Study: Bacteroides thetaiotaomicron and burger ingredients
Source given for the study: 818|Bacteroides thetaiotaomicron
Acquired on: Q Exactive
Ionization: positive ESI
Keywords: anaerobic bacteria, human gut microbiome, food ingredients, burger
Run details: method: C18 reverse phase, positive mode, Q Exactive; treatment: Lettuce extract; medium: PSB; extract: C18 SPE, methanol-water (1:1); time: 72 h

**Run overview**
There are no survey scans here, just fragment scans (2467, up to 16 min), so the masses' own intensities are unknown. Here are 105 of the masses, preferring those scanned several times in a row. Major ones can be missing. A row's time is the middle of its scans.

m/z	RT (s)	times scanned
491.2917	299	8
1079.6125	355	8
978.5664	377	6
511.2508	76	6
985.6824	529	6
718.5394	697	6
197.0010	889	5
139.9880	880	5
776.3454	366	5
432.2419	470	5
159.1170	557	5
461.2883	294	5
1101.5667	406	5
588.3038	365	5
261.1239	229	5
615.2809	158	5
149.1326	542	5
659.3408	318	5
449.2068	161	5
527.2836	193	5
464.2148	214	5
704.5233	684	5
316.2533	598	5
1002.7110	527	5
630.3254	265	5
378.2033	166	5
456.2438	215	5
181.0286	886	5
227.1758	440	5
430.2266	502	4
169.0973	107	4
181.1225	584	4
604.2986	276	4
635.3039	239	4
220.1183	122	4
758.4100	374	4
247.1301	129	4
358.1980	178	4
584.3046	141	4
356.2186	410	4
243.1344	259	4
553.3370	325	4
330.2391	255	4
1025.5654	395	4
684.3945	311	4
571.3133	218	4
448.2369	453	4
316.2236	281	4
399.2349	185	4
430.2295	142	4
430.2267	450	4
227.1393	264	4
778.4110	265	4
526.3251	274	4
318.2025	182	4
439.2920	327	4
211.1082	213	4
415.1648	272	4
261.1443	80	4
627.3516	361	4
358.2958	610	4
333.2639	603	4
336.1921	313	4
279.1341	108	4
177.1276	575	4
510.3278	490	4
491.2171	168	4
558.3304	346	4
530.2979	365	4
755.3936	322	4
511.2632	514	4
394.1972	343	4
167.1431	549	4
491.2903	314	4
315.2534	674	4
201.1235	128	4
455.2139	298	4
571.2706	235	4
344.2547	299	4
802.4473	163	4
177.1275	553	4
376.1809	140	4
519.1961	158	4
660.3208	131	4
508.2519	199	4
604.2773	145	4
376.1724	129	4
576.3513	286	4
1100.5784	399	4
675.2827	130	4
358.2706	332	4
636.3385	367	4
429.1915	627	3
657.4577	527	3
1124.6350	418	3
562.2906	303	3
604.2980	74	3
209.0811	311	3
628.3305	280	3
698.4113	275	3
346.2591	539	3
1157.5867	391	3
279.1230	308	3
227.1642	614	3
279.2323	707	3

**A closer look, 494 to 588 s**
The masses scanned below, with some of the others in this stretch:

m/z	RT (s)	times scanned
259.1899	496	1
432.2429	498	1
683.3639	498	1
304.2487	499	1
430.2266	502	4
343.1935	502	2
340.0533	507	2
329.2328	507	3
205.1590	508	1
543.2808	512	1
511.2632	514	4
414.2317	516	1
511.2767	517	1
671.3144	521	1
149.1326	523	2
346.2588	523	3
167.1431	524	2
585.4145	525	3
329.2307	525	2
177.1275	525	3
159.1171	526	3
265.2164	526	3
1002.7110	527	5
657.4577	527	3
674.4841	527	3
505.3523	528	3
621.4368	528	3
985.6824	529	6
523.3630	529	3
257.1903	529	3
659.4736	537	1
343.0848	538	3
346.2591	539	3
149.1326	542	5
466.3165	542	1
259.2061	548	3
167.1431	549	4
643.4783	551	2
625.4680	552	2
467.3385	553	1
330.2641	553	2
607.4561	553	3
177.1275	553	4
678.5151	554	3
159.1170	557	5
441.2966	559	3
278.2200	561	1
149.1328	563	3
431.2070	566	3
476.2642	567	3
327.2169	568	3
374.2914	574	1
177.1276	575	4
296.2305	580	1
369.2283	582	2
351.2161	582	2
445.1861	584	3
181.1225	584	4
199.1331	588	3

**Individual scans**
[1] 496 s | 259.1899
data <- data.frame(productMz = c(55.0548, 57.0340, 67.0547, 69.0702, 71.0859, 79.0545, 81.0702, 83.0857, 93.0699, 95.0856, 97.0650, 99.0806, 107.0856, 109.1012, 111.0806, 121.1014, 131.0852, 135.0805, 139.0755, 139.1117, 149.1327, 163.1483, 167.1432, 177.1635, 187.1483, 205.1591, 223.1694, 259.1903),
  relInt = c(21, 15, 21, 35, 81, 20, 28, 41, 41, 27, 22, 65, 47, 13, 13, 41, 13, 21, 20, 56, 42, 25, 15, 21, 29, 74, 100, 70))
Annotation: Tentatively the lipid FA 14:1;O2 (C14H26O4, [M+H]+).
Peaks: 259.1903: C14H27O4+ (precursor) | 223.1694: C14H23O2+ (2 H2O lost) | 205.1591: C14H21O+ (3 H2O lost) | 187.1483: C14H19+ | 177.1635: C13H21+ | 167.1432: C11H19O+ (C3H8O3 lost) | 163.1483: C12H19+ | 149.1327: C11H17+ | 139.1117: C9H15O+ | 139.0755: C8H11O2+ | 135.0805: C9H11O+ | 131.0852: C10H11+ | 121.1014: C9H13+ | 111.0806: C7H11O+ | 109.1012: C8H13+ | 107.0856: C8H11+ | 99.0806: C6H11O+ | 97.0650: C6H9O+ | 95.0856: C7H11+ | 93.0699: C7H9+ | 83.0857: C6H11+ | 81.0702: C6H9+ | 79.0545: C6H7+ | 71.0859: C5H11+ | 69.0702: C5H9+ | 67.0547: C5H7+ | 57.0340: C3H5O+ | 55.0548: C4H7+

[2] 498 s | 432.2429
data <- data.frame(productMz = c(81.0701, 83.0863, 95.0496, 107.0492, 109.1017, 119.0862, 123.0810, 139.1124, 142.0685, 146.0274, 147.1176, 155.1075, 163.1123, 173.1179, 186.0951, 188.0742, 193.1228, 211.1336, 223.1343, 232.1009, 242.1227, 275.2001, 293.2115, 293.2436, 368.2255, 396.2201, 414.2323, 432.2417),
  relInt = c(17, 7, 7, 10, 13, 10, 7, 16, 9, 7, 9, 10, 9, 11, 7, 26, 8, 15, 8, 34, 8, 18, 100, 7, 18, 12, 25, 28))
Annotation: Tentative composition C21H38NO6S+.
Peaks: 432.2417: C21H38NO6S+ (precursor) | 414.2323: C21H36NO5S+ (H2O lost) | 396.2201: C21H34NO4S+ (2 H2O lost) | 368.2255: C20H34NO3S+ (CH2O2 + H2O lost) | 293.2115: C18H29O3+ | 275.2001: C18H27O2+ | 232.1009: C10H18NO3S+ | 211.1336: C12H19O3+ | 193.1228: C12H17O2+ | 188.0742: C8H14NO2S+ | 186.0951: C9H16NOS+ | 173.1179: C9H17O3+ | 163.1123: C11H15O+ | 155.1075: C9H15O2+ | 147.1176: C11H15+ | 146.0274: C5H8NO2S+ | 142.0685: C7H12NS+ | 139.1124: C9H15O+ | 123.0810: C8H11O+ | 119.0862: C9H11+ | 109.1017: C8H13+ | 107.0492: C7H7O+ | 95.0496: C6H7O+ | 83.0863: C6H11+ | 81.0701: C6H9+

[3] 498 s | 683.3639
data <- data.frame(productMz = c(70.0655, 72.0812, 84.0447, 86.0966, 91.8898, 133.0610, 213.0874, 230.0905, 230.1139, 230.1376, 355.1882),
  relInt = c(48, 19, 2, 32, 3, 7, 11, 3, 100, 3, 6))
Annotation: Tentative composition C31H51N6O11+.
Peaks: 355.1882: C18H23N6O2+ | 230.1139: C9H16N3O4+ | 213.0874: C9H13N2O4+ | 133.0610: C4H9N2O3+ | 86.0966: C5H12N+ | 72.0812: C4H10N+ | 70.0655: C4H8N+

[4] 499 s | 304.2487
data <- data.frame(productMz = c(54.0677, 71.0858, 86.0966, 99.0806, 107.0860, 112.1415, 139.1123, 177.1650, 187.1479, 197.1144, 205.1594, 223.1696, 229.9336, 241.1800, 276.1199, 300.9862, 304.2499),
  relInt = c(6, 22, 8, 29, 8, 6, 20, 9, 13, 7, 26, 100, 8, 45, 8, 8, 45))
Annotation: Tentative composition C16H34NO4+.
Peaks: 304.2499: C16H34NO4+ (precursor) | 241.1800: C14H25O3+ | 223.1696: C14H23O2+ | 205.1594: C14H21O+ | 187.1479: C14H19+ | 139.1123: C9H15O+ | 107.0860: C8H11+ | 99.0806: C6H11O+ | 86.0966: C5H12N+ | 71.0858: C5H11+

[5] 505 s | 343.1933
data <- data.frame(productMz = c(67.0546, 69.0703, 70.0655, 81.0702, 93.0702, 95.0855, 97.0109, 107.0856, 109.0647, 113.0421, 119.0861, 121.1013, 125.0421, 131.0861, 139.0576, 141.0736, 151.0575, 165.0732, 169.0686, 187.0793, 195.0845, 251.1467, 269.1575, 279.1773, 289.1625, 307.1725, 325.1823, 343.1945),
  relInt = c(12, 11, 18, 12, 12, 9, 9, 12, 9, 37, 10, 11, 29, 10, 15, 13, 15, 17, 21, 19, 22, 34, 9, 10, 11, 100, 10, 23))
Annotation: Neutral losses: 2 H2O to 307.1725, 3 H2O to 289.1625, CH2O2 + H2O to 279.1773. By mass alone: 131.0861 C10H11+, 121.1013 C9H13+, 119.0861 C9H11+, 109.0647 C7H9O+, 107.0856 C8H11+, 95.0855 C7H11+, 93.0702 C7H9+, 81.0702 C6H9+, 70.0655 C4H8N+, 69.0703 C5H9+, 67.0546 C5H7+. Often a marker: 70.0655 (proline immonium); isomers are possible.

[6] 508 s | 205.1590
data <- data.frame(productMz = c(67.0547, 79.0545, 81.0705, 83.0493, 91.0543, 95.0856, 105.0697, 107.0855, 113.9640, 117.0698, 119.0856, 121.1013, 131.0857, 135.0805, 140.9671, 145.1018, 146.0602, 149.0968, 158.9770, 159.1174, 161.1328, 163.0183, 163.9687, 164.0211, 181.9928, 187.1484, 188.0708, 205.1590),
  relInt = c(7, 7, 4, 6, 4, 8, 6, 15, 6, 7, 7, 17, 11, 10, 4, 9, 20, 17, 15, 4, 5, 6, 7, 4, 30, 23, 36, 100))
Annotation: Ion formula C14H21O+; adduct and structure open.
Peaks: 205.1590: C14H21O+ (precursor) | 187.1484: C14H19+ (H2O lost) | 161.1328: C12H17+ (C2H4O lost) | 159.1174: C12H15+ (C2H6O lost) | 149.0968: C10H13O+ (C4H8 lost) | 145.1018: C11H13+ (C3H8O lost) | 135.0805: C9H11O+ (C5H10 lost) | 131.0857: C10H11+ (C4H10O lost) | 121.1013: C9H13+ (C5H8O lost) | 119.0856: C9H11+ (C5H10O lost) | 117.0698: C9H9+ (C5H12O lost) | 107.0855: C8H11+ (C6H10O lost) | 105.0697: C8H9+ | 95.0856: C7H11+ | 91.0543: C7H7+ | 83.0493: C5H7O+ | 81.0705: C6H9+ | 79.0545: C6H7+ | 67.0547: C5H7+

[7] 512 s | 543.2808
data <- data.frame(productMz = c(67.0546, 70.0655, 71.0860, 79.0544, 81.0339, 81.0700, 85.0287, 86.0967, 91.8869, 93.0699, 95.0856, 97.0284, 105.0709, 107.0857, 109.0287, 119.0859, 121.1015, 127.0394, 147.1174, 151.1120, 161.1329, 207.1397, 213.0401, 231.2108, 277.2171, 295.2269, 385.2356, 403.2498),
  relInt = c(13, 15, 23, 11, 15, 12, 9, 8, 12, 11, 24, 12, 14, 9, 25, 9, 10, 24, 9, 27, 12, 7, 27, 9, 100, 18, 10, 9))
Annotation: By mass alone: 161.1329 C12H17+, 151.1120 C10H15O+, 147.1174 C11H15+, 127.0394 C6H7O3+, 121.1015 C9H13+, 119.0859 C9H11+, 109.0287 C6H5O2+, 107.0857 C8H11+, 97.0284 C5H5O2+, 95.0856 C7H11+, 93.0699 C7H9+, 86.0967 C5H12N+, 85.0287 C4H5O2+, 81.0700 C6H9+, 81.0339 C5H5O+, 79.0544 C6H7+, 71.0860 C5H11+, 70.0655 C4H8N+, 67.0546 C5H7+. Often a marker: 70.0655 (proline immonium); isomers are possible.

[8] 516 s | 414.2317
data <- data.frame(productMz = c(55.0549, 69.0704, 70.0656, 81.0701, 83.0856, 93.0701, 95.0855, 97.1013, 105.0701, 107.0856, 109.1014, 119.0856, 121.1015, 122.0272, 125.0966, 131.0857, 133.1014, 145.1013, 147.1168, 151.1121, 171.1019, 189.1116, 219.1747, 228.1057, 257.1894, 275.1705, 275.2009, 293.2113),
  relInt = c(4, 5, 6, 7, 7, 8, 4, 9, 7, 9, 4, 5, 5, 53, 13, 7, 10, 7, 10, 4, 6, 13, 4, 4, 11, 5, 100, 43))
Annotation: C21H36NO5S+; most likely C21H35NO5S as [M+H]+. No structure assigned.
Peaks: 293.2113: C18H29O3+ | 275.2009: C18H27O2+ | 257.1894: C18H25O+ | 228.1057: C11H18NO2S+ | 219.1747: C15H23O+ | 189.1116: C9H17O4+ | 171.1019: C9H15O3+ | 147.1168: C11H15+ | 145.1013: C11H13+ | 133.1014: C10H13+ | 131.0857: C10H11+ | 125.0966: C8H13O+ | 122.0272: C3H8NO2S+ | 121.1015: C9H13+ | 119.0856: C9H11+ | 109.1014: C8H13+ | 107.0856: C8H11+ | 105.0701: C8H9+ | 97.1013: C7H13+ | 93.0701: C7H9+ | 83.0856: C6H11+ | 81.0701: C6H9+ | 70.0656: C4H8N+ | 69.0704: C5H9+

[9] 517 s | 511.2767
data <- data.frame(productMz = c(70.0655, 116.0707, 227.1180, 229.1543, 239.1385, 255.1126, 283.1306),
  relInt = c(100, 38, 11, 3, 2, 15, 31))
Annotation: By mass alone: 116.0707 C5H10NO2+, 70.0655 C4H8N+. Often a marker: 70.0655 (proline immonium); isomers are possible.

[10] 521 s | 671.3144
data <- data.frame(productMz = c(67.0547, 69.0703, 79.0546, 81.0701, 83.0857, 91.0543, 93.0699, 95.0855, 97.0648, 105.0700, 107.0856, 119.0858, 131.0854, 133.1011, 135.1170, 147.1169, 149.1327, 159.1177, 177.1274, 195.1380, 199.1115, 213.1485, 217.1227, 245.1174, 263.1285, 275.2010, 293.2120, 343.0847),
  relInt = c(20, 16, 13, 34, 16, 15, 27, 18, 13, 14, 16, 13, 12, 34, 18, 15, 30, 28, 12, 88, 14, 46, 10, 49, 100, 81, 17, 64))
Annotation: By mass alone: 149.1327 C11H17+, 147.1169 C11H15+, 135.1170 C10H15+, 133.1011 C10H13+, 131.0854 C10H11+, 119.0858 C9H11+, 107.0856 C8H11+, 105.0700 C8H9+, 97.0648 C6H9O+, 95.0855 C7H11+, 93.0699 C7H9+, 91.0543 C7H7+, 83.0857 C6H11+, 81.0701 C6H9+, 79.0546 C6H7+, 69.0703 C5H9+, 67.0547 C5H7+. Often a marker: 91.0543 (benzyl or tropylium); isomers are possible.

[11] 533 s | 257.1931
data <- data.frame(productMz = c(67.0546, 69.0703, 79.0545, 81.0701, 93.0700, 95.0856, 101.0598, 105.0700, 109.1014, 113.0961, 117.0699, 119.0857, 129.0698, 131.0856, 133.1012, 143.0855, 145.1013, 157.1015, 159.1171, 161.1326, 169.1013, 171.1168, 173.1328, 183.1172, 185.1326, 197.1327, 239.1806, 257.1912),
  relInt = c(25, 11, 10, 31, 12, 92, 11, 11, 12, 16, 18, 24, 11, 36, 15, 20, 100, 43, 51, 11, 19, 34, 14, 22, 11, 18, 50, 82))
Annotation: Tentative composition C18H25O+.
Peaks: 257.1912: C18H25O+ (precursor) | 239.1806: C18H23+ (H2O lost) | 197.1327: C15H17+ (C3H8O lost) | 185.1326: C14H17+ (C4H8O lost) | 183.1172: C14H15+ (C4H10O lost) | 173.1328: C13H17+ (C5H8O lost) | 171.1168: C13H15+ (C5H10O lost) | 169.1013: C13H13+ (C5H12O lost) | 161.1326: C12H17+ (C6H8O lost) | 159.1171: C12H15+ (C6H10O lost) | 157.1015: C12H13+ | 145.1013: C11H13+ | 143.0855: C11H11+ | 133.1012: C10H13+ | 131.0856: C10H11+ | 129.0698: C10H9+ | 119.0857: C9H11+ | 117.0699: C9H9+ | 113.0961: C7H13O+ | 109.1014: C8H13+ | 105.0700: C8H9+ | 95.0856: C7H11+ | 93.0700: C7H9+ | 81.0701: C6H9+ | 79.0545: C6H7+ | 69.0703: C5H9+ | 67.0546: C5H7+

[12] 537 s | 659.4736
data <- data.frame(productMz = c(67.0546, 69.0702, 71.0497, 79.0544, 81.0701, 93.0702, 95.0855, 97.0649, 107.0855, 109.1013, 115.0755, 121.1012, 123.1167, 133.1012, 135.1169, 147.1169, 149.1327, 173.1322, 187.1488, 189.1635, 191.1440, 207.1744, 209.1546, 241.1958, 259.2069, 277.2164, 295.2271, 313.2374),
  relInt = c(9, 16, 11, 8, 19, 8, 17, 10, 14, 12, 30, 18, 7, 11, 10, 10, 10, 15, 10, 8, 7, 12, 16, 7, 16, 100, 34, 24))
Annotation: Tentative formulas, best first: C36H67O10+ 0.83. The first would be C36H66O10 as [M+H]+. If C36H67O10+: fragments: 313.2374 C18H33O4+, 295.2271 C18H31O3+, 277.2164 C18H29O2+, 259.2069 C18H27O+, 241.1958 C18H25+, 209.1546 C13H21O2+, 207.1744 C14H23O+, 191.1440 C13H19O+, 189.1635 C14H21+, 187.1488 C14H19+, 173.1322 C13H17+, 149.1327 C11H17+, 147.1169 C11H15+, 135.1169 C10H15+, 133.1012 C10H13+, 123.1167 C9H15+, 121.1012 C9H13+, 115.0755 C6H11O2+, 109.1013 C8H13+, 107.0855 C8H11+, 97.0649 C6H9O+, 95.0855 C7H11+, 93.0702 C7H9+, 81.0701 C6H9+, 79.0544 C6H7+, 71.0497 C4H7O+, 69.0702 C5H9+, 67.0546 C5H7+.

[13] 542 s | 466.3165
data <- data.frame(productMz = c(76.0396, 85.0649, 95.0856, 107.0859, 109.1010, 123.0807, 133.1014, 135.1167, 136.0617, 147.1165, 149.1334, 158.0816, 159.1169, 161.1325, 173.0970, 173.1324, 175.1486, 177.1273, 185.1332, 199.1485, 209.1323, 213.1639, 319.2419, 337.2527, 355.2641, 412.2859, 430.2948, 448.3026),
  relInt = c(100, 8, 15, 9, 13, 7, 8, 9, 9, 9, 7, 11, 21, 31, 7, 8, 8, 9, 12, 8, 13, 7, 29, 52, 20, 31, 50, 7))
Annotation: [M+H]+ of C26H43NO6; best candidate, uncertain: glycohyocholic acid, CC(CCC(=O)NCC(=O)O)C1CCC2C3C(O)C(O)C4CC(O)CCC4(C)C3CCC12C. Class: Steroids and steroid derivatives.
Peaks: 430.2948: C26H40NO4+ (2 H2O lost) | 412.2859: C26H38NO3+ (3 H2O lost) | 355.2641: C24H35O2+ | 337.2527: C24H33O+ | 319.2419: C24H31+ | 213.1639: C16H21+ | 209.1323: C16H17+ | 199.1485: C15H19+ | 185.1332: C14H17+ | 177.1273: C12H17O+ | 175.1486: C13H19+ | 173.1324: C13H17+ | 173.0970: C12H13O+ | 161.1325: C12H17+ | 159.1169: C12H15+ | 158.0816: C7H12NO3+ | 149.1334: C11H17+ | 147.1165: C11H15+ | 135.1167: C10H15+ | 133.1014: C10H13+ | 123.0807: C8H11O+ | 109.1010: C8H13+ | 107.0859: C8H11+ | 95.0856: C7H11+ | 85.0649: C5H9O+ | 76.0396: C2H6NO2+
Possible structures for C26H43NO6 [M+H]+ (probability): glycohyocholic acid, CC(CCC(=O)NCC(=O)O)C1CCC2C3C(O)C(O)C4CC(O)CCC4(C)C3CCC12C 0.68 | not listed 0.32

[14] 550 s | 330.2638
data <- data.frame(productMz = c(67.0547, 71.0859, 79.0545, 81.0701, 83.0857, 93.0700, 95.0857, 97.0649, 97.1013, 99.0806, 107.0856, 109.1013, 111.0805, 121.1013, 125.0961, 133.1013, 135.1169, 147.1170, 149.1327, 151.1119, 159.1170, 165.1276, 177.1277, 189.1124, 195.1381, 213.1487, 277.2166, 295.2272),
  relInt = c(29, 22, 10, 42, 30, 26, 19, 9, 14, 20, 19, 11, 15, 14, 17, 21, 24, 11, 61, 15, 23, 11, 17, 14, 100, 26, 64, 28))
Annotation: C18H36NO4+; most likely C18H32O4 as [M+NH4]+. No structure assigned.
Peaks: 295.2272: C18H31O3+ (H2O + NH3 lost) | 277.2166: C18H29O2+ (2 H2O + NH3 lost) | 213.1487: C12H21O3+ | 189.1124: C9H17O4+ | 177.1277: C12H17O+ | 165.1276: C11H17O+ | 159.1170: C12H15+ | 151.1119: C10H15O+ | 149.1327: C11H17+ | 147.1170: C11H15+ | 135.1169: C10H15+ | 133.1013: C10H13+ | 125.0961: C8H13O+ | 121.1013: C9H13+ | 111.0805: C7H11O+ | 109.1013: C8H13+ | 107.0856: C8H11+ | 99.0806: C6H11O+ | 97.1013: C7H13+ | 97.0649: C6H9O+ | 95.0857: C7H11+ | 93.0700: C7H9+ | 83.0857: C6H11+ | 81.0701: C6H9+ | 79.0545: C6H7+ | 71.0859: C5H11+ | 67.0547: C5H7+

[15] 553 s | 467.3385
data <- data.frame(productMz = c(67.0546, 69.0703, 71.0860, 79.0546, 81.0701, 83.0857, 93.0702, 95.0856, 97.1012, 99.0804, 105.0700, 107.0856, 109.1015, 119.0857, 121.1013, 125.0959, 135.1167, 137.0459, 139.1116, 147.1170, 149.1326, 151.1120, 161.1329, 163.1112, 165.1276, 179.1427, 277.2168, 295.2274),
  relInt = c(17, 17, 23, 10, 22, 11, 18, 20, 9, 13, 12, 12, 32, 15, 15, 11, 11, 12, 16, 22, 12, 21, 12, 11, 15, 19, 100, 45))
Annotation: Tentative composition C27H47O6+.
Peaks: 295.2274: C18H31O3+ | 277.2168: C18H29O2+ | 179.1427: C12H19O+ | 165.1276: C11H17O+ | 163.1112: C11H15O+ | 161.1329: C12H17+ | 151.1120: C10H15O+ | 149.1326: C11H17+ | 147.1170: C11H15+ | 139.1116: C9H15O+ | 135.1167: C10H15+ | 125.0959: C8H13O+ | 121.1013: C9H13+ | 119.0857: C9H11+ | 109.1015: C8H13+ | 107.0856: C8H11+ | 105.0700: C8H9+ | 99.0804: C6H11O+ | 97.1012: C7H13+ | 95.0856: C7H11+ | 93.0702: C7H9+ | 83.0857: C6H11+ | 81.0701: C6H9+ | 79.0546: C6H7+ | 71.0860: C5H11+ | 69.0703: C5H9+ | 67.0546: C5H7+

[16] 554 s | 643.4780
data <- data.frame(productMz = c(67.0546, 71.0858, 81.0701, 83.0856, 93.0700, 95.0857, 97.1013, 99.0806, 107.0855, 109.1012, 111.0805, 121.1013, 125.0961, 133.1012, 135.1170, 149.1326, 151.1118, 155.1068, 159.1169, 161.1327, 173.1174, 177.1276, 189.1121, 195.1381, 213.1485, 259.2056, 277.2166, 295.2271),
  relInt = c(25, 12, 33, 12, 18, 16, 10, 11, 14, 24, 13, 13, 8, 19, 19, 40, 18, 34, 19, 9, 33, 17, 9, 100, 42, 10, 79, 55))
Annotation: Tentative composition C36H67O9+. This ion alone may not settle the call.
Peaks: 295.2271: C18H31O3+ | 277.2166: C18H29O2+ | 259.2056: C18H27O+ | 213.1485: C12H21O3+ | 195.1381: C12H19O2+ | 189.1121: C9H17O4+ | 177.1276: C12H17O+ | 173.1174: C9H17O3+ | 161.1327: C12H17+ | 159.1169: C12H15+ | 155.1068: C9H15O2+ | 151.1118: C10H15O+ | 149.1326: C11H17+ | 135.1170: C10H15+ | 133.1012: C10H13+ | 125.0961: C8H13O+ | 121.1013: C9H13+ | 111.0805: C7H11O+ | 109.1012: C8H13+ | 107.0855: C8H11+ | 99.0806: C6H11O+ | 97.1013: C7H13+ | 95.0857: C7H11+ | 93.0700: C7H9+ | 83.0856: C6H11+ | 81.0701: C6H9+ | 71.0858: C5H11+ | 67.0546: C5H7+

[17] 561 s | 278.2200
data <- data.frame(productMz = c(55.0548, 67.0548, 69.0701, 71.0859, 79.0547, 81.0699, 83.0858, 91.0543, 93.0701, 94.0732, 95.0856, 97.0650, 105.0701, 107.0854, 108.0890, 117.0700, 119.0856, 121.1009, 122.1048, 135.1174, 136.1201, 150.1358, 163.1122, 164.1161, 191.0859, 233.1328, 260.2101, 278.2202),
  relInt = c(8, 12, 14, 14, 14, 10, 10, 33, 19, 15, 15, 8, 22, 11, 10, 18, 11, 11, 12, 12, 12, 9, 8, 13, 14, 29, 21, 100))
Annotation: Neutral losses: H2O to 260.2101. By mass alone: 97.0650 C6H9O+, 95.0856 C7H11+, 83.0858 C6H11+, 81.0699 C6H9+, 71.0859 C5H11+, 69.0701 C5H9+, 67.0548 C5H7+, 55.0548 C4H7+.

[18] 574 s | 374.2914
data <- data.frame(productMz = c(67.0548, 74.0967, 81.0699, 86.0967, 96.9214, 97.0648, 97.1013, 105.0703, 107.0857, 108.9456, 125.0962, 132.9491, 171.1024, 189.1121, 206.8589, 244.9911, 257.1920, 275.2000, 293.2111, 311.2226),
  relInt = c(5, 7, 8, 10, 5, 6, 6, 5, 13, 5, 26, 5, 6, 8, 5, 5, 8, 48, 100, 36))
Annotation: Tentative formulas, best first: C20H40NO5+ 0.52. If C20H40NO5+: fragment formulas: 311.2226 C18H31O4+, 293.2111 C18H29O3+, 275.2000 C18H27O2+, 189.1121 C9H17O4+, 171.1024 C9H15O3+, 125.0962 C8H13O+, 107.0857 C8H11+, 105.0703 C8H9+, 97.1013 C7H13+, 97.0648 C6H9O+, 86.0967 C5H12N+, 81.0699 C6H9+, 74.0967 C4H12N+, 67.0548 C5H7+.

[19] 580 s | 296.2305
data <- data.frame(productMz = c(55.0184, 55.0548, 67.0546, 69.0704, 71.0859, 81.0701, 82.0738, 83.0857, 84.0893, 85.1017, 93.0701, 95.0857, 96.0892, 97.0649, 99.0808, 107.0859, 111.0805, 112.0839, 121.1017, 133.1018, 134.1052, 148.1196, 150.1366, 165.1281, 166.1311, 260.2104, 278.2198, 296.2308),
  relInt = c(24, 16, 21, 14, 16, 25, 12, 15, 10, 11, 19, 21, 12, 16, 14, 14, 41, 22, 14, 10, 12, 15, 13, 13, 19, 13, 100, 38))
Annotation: Ion formula C18H31O3+; adduct and structure open. The selected precursor is its M+1 isotope peak.

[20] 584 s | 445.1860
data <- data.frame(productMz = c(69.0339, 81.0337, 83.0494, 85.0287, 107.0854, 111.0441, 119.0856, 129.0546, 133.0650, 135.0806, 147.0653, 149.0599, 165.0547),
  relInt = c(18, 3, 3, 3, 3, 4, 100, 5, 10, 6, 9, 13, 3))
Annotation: C24H29O8+; most likely C24H28O8 as [M+H]+. No structure assigned.
Peaks: 149.0599: C9H9O2+ | 147.0653: C6H11O4+ | 135.0806: C9H11O+ | 133.0650: C9H9O+ | 129.0546: C6H9O3+ | 119.0856: C9H11+ | 69.0339: C4H5O+

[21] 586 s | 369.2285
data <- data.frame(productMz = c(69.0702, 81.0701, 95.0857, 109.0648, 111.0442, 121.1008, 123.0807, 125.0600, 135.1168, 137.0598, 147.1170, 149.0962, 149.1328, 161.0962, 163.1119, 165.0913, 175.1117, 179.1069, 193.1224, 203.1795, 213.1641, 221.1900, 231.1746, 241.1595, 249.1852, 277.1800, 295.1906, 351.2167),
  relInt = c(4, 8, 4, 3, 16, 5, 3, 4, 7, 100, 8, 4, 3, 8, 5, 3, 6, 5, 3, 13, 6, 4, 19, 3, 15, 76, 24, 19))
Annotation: C20H33O6+; most likely C20H32O6 as [M+H]+. No structure assigned.
Peaks: 351.2167: C20H31O5+ (H2O lost) | 295.1906: C17H27O4+ (C3H6O2 lost) | 277.1800: C17H25O3+ (C3H8O3 lost) | 249.1852: C16H25O2+ | 231.1746: C16H23O+ | 203.1795: C15H23+ | 179.1069: C11H15O2+ | 175.1117: C12H15O+ | 163.1119: C11H15O+ | 161.0962: C11H13O+ | 147.1170: C11H15+ | 137.0598: C8H9O2+ | 135.1168: C10H15+ | 125.0600: C7H9O2+ | 121.1008: C9H13+ | 111.0442: C6H7O2+ | 81.0701: C6H9+

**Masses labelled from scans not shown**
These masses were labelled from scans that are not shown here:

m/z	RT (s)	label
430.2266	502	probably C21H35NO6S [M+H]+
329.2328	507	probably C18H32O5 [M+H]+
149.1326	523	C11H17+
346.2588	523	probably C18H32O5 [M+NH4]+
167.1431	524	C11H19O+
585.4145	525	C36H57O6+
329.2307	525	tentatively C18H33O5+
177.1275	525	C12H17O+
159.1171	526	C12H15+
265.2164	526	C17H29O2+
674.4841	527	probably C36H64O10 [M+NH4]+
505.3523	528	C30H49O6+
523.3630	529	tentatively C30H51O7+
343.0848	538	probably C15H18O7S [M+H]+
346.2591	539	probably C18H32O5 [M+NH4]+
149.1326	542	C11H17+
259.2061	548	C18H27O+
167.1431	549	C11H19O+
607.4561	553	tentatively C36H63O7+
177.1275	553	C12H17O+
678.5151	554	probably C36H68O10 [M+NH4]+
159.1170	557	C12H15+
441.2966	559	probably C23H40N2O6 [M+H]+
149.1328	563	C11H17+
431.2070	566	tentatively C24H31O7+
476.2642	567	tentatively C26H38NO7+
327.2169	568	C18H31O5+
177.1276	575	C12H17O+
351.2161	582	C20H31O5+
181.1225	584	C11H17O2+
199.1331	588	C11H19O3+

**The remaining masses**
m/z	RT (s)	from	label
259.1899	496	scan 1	tentatively FA 14:1;O2, C14H26O4 [M+H]+
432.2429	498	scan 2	tentatively C21H38NO6S+
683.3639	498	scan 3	tentatively C31H51N6O11+
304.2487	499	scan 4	tentatively C16H34NO4+
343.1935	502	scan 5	unknown
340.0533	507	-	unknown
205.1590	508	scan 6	C14H21O+
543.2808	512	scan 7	unknown
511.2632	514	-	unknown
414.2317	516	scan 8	probably C21H35NO5S [M+H]+
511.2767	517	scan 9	unknown
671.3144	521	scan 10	unknown
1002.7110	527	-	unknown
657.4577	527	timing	probably [M+H]+ of the molecule that gives 674.4841 (C36H64O10)
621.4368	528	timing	probably [M+H-2H2O]+ of the molecule that gives 674.4841 (C36H64O10)
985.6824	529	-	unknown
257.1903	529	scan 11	tentatively C18H25O+
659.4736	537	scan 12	unknown
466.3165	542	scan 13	tentatively glycohyocholic acid, C26H43NO6 [M+H]+
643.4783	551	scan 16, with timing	probably [M+H-H2O]+ of the molecule that gives 678.5151 (C36H68O10)
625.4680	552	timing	probably [M+H-2H2O]+ of the molecule that gives 678.5151 (C36H68O10)
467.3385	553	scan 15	tentatively C27H47O6+
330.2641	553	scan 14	probably C18H32O4 [M+NH4]+
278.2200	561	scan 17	unknown
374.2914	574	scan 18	unknown
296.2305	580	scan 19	perhaps an isotope peak of C18H31O3+
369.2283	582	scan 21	probably C20H32O6 [M+H]+
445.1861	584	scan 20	probably C24H28O8 [M+H]+

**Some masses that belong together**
- At 527 s, 3 masses probably come from one molecule, C36H64O10: 674.4841 [M+NH4]+, 657.4577 [M+H]+ and 621.4368 [M+H-2H2O]+.
- At 554 s, 3 masses probably come from one molecule, C36H68O10: 678.5151 [M+NH4]+, 643.4783 [M+H-H2O]+ and 625.4680 [M+H-2H2O]+.